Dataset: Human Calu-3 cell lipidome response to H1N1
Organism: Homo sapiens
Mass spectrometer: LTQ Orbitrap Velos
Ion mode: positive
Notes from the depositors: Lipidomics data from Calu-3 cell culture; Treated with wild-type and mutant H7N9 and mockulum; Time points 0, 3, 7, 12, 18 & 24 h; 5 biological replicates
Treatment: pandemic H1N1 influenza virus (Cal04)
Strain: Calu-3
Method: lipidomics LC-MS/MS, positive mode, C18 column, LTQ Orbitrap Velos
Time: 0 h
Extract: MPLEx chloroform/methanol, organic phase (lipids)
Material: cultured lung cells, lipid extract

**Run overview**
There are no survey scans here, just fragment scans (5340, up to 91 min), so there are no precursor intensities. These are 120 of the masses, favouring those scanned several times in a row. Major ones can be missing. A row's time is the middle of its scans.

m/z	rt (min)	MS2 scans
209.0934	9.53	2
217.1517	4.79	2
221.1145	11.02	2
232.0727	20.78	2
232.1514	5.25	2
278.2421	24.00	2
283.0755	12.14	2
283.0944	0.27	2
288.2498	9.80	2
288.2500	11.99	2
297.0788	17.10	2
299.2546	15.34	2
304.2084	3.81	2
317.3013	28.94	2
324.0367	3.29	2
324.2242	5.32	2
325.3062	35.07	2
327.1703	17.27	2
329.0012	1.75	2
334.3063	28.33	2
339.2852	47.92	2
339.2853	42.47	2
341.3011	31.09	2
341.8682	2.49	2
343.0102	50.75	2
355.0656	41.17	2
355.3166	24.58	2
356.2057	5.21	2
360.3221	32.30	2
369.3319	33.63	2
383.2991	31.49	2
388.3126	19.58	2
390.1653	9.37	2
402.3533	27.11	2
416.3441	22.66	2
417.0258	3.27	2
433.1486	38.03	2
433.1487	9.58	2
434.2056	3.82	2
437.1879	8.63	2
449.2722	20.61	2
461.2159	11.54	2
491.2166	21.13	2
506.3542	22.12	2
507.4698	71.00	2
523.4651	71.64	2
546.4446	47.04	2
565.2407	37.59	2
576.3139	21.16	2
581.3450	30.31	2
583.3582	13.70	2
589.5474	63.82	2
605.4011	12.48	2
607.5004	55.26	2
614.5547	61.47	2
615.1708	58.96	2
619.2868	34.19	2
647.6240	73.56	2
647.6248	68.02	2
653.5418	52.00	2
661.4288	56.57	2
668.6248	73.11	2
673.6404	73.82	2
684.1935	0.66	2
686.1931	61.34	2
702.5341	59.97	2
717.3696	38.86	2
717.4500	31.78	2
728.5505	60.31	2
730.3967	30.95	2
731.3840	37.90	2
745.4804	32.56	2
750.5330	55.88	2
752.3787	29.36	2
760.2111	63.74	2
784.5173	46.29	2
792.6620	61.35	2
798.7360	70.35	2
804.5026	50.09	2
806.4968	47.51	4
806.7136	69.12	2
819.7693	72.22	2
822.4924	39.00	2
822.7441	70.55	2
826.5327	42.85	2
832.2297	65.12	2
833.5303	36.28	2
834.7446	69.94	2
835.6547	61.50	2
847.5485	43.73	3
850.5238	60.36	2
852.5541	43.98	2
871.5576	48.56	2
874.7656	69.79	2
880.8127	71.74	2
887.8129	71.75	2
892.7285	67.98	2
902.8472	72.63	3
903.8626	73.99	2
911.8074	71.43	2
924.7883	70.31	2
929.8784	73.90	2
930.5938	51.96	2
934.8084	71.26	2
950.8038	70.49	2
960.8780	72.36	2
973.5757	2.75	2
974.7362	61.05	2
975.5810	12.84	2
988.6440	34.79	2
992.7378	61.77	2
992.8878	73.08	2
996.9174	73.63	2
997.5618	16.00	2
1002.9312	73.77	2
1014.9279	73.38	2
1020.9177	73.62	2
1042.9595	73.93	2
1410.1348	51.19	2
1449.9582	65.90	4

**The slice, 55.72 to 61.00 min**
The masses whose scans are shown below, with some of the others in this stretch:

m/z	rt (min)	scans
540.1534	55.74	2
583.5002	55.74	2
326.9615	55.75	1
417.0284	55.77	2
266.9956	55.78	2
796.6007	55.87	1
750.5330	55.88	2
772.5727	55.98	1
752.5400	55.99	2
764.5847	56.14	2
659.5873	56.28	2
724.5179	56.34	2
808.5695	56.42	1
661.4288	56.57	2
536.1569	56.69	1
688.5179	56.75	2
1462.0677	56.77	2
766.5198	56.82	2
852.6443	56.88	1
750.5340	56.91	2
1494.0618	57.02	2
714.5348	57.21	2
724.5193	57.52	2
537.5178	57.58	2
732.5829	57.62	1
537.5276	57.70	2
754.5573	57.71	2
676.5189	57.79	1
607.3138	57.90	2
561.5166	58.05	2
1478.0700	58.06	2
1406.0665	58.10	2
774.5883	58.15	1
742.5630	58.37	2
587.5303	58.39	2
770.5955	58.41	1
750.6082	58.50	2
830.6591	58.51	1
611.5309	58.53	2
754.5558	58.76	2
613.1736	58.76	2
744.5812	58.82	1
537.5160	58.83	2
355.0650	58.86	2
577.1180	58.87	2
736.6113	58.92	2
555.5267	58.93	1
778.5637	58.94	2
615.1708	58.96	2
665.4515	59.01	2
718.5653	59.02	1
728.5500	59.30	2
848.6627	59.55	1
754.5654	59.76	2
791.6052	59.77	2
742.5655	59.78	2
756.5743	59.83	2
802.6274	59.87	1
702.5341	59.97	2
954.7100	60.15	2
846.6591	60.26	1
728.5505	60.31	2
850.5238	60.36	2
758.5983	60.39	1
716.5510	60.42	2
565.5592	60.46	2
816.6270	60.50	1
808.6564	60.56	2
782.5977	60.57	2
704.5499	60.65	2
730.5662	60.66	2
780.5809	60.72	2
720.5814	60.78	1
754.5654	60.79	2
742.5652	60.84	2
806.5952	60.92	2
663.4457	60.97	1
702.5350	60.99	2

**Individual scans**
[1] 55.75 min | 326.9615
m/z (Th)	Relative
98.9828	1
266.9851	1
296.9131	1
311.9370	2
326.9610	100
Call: Likely inorganic or metal-containing ion. Confidence 0.80.

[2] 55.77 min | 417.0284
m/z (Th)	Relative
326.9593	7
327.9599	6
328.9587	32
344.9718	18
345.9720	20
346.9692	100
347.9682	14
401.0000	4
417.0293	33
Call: Candidate ion formulas, none certain: C12H15N2NaO11P+, score 0.09.

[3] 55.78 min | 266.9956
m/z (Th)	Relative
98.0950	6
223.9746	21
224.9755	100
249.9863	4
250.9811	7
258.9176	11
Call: Likely inorganic or metal-containing ion. Confidence 0.80.

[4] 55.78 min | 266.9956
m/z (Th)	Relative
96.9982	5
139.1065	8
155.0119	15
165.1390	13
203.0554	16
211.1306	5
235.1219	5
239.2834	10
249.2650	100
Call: Likely inorganic or metal-containing ion. A better scan would help confirm this. Confidence 0.78.

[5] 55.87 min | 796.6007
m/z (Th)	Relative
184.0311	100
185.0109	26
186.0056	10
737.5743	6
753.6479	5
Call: A weak lead: PC O-38:5, C46H84NO7P, [M+H]+. The selected precursor is its M+2 isotope peak. Confidence 0.50.

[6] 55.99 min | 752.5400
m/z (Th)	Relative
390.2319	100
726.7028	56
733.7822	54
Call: Best ion formula, uncertain: C43H77NO7P+. The selected precursor is its M+2 isotope peak.

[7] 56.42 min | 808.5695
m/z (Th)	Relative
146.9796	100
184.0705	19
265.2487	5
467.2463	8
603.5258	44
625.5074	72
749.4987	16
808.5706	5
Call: Best ion formula, uncertain: C42H83NO11P+. This spectrum alone may not be enough to confirm it. Confidence 0.57.
Ranked candidates for C42H82NO11P [M+H]+:
- CCCCCCCCCCCCCCCC(=O)OCC(COP(=O)([O-])OCC[N+](C)(C)C)OC(=O)CCCCCCCC1OOC(CCCCCCCC)O1 (0.18)
- something else (0.82)
Annotated peaks:
- 146.9796 = C3HNO6+•
- 749.4987 = C39H74O11P+ (loss of C3H9N)
- 808.5706 = precursor

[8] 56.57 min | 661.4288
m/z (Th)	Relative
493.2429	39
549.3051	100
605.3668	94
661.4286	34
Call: Mass differences fit C4H8 to 605.3668. Candidate ion formulas, none certain: C36H62NaO9+, score 0.17; C38H61O9+, score 0.11.

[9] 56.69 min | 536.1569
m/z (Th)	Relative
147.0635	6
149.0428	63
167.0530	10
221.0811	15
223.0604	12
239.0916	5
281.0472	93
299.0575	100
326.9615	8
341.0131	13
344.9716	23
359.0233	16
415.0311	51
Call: Likely siloxane background ion. Confidence 0.95.

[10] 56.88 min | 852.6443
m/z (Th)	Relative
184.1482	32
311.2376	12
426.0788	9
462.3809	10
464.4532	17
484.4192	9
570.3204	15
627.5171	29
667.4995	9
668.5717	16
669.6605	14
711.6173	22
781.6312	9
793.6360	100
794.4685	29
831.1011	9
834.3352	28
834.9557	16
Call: Likely formula C49H90NO8P ([M+H]+, ion C49H91NO8P+). A better scan would help confirm this. Confidence 0.74.
Annotated peaks:
- 311.2376 = C22H31O+
- 570.3204 = C29H49NO8P+
- 668.5717 = C40H79NO4P+
- 793.6360 = C47H88NO6P+•

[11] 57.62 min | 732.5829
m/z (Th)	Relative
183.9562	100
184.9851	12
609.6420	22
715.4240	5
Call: Candidate ion formulas, none certain: C41H84NO5P2+, score 0.15.

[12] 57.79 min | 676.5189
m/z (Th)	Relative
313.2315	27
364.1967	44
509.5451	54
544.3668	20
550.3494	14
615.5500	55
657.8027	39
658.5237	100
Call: Likely inorganic or metal-containing ion. Confidence 0.65.

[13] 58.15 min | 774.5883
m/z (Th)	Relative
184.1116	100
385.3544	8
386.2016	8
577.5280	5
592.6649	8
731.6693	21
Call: Best ion formula, uncertain: C46H80NO8+.
Annotated peaks:
- 184.1116 = C13H14N+

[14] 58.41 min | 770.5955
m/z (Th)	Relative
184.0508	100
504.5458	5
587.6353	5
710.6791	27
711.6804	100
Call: Best ion formula, uncertain: C42H84NNaO7P+. The selected precursor is its M+2 isotope peak.

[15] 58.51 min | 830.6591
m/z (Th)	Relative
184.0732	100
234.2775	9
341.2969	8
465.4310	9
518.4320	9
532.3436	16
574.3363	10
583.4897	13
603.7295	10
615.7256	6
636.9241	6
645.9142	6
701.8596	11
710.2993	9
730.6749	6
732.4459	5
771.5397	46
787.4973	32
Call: Fragments are those of a phosphatidylcholine. Mass fits PC 39:1, C47H92NO8P, as [M+H]+. Sum composition; the individual chains are not resolved.
Annotated peaks:
- 184.0732 = C5H15NO4P+
- 465.4310 = C30H57O3+
- 518.4320 = C29H61NO4P+
- 730.6749 = C47H88NO4+

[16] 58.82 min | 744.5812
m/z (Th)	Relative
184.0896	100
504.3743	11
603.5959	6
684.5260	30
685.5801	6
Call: Candidate ion formulas, none certain: C42H84NO5P2+, score 0.19.

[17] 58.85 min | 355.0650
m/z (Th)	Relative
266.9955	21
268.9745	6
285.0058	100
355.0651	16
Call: Likely siloxane background ion. Confidence 0.95.

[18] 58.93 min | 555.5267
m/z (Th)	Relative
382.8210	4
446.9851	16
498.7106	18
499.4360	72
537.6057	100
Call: Likely inorganic or metal-containing ion. Confidence 0.65.

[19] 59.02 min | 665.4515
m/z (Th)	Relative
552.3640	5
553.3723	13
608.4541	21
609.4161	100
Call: Best ion formula, uncertain: C42H64O4P+. The selected precursor is its M+2 isotope peak.

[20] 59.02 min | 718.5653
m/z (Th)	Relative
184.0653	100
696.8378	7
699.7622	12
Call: Best ion formula, uncertain: C40H79NO7P+. The selected precursor is its M+2 isotope peak. Confidence 0.80.

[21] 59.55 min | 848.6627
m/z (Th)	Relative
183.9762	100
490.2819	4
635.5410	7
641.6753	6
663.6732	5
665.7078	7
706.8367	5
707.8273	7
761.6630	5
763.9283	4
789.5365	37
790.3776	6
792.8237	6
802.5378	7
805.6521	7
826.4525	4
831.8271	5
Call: Best ion formula, uncertain: C48H91NNaO9+. A better scan would help confirm this. Much of the strong signal is not assigned to this ion.

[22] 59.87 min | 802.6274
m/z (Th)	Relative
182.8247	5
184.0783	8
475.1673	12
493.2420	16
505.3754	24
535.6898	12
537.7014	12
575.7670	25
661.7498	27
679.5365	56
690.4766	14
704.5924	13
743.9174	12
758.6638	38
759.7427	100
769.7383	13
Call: Best ion formula, uncertain: C45H89NO8P+. A better scan would help confirm this. Much of the strong signal is not assigned to this ion.

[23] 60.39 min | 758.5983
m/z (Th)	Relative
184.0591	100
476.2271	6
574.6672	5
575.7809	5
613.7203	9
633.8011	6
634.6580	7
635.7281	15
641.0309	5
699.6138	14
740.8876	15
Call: Best ion formula, uncertain: C43H83NO7P+. The selected precursor is its M+2 isotope peak.

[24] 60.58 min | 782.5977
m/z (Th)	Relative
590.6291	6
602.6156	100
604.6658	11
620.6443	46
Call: Best ion formula, uncertain: C45H83NO7P+. The selected precursor is its M+2 isotope peak.

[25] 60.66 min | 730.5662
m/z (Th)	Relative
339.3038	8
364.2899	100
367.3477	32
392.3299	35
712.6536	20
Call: Candidate ion formulas, none certain: C41H82NO5P2+, score 0.29.

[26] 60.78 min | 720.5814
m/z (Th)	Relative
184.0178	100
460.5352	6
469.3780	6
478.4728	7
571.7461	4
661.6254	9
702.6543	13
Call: Best ion formula, uncertain: C40H81NO7P+. The selected precursor is its M+2 isotope peak.

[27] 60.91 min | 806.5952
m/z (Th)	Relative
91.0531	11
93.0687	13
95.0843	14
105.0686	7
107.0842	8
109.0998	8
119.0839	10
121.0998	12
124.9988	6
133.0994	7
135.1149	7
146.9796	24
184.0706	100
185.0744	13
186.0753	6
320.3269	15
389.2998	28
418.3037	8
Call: Best ion formula, uncertain: C47H83NO7P+. The selected precursor is its M+2 isotope peak.

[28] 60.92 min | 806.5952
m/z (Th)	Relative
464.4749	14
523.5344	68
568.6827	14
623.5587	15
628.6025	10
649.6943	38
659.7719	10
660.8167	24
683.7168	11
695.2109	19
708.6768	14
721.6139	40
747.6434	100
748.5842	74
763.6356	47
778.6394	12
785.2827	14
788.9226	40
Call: Best ion formula, uncertain: C47H83NO7P+. The selected precursor is its M+2 isotope peak.

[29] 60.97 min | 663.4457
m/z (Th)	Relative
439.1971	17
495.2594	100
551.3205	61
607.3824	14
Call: Mass differences fit C4H8 to 607.3824. Candidate ion formulas, none certain: C38H63O9+, score 0.63. Top candidate: [M+H]+ of C38H62O9. Assuming C38H63O9+: assigned product ions: 607.3824 C34H55O9+, 551.3205 C30H47O9+, 495.2594 C26H39O9+, 439.1971 C22H31O9+.

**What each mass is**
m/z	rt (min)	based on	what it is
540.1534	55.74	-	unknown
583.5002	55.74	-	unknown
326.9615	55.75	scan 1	probably an inorganic or metal-containing ion
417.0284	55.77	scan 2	unknown
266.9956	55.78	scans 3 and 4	probably an inorganic or metal-containing ion
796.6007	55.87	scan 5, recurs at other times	perhaps an isotope peak of C46H85NO7P+ (perhaps background, or a peak's tail)
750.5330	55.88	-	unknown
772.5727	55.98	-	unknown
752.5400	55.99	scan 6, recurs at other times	perhaps an isotope peak of C43H77NO7P+ (perhaps background, or a peak's tail)
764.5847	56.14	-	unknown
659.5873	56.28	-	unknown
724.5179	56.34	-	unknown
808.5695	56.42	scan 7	tentatively C42H83NO11P+
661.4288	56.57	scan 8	unknown
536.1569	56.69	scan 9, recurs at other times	probably a siloxane background ion (perhaps background, or a peak's tail)
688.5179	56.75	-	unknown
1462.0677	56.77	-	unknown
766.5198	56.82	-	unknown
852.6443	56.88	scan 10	probably C49H90NO8P [M+H]+
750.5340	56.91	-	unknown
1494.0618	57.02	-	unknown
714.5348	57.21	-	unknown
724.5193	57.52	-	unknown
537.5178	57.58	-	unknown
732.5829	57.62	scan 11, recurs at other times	unknown (perhaps background, or a peak's tail)
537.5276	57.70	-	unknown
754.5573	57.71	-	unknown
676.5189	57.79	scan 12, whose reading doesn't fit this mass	unknown
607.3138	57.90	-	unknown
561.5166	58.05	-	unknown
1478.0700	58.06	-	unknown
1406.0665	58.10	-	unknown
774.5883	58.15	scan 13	tentatively C46H80NO8+
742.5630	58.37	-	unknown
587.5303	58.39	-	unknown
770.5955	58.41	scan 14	perhaps an isotope peak of C42H84NNaO7P+
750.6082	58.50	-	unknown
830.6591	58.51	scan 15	PC 39:1, C47H92NO8P [M+H]+
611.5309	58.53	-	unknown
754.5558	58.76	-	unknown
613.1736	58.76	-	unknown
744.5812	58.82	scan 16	unknown
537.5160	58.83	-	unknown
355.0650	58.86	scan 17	probably a siloxane background ion
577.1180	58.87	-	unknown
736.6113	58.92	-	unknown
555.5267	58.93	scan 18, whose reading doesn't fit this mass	unknown
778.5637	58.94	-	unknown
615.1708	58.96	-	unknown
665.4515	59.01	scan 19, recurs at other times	perhaps an isotope peak of C42H64O4P+ (perhaps background, or a peak's tail)
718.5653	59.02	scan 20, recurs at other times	perhaps an isotope peak of C40H79NO7P+ (perhaps background, or a peak's tail)
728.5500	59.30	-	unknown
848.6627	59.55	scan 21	tentatively C48H91NNaO9+ (the spectrum may be mixed)
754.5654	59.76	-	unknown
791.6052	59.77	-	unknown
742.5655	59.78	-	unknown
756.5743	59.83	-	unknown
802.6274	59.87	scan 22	tentatively C45H89NO8P+ (the spectrum may be mixed)
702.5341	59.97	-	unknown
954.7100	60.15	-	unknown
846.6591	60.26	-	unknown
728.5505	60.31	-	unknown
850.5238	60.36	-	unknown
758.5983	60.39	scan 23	perhaps an isotope peak of C43H83NO7P+
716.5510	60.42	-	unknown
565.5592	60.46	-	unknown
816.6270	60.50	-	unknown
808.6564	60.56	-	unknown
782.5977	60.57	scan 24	perhaps an isotope peak of C45H83NO7P+
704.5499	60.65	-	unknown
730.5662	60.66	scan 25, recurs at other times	unknown (perhaps background, or a peak's tail)
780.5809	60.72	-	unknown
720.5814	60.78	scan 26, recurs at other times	perhaps an isotope peak of C40H81NO7P+ (perhaps background, or a peak's tail)
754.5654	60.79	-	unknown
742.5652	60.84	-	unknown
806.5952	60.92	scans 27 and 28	perhaps an isotope peak of C47H83NO7P+
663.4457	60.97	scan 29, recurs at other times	unknown (perhaps background, or a peak's tail)
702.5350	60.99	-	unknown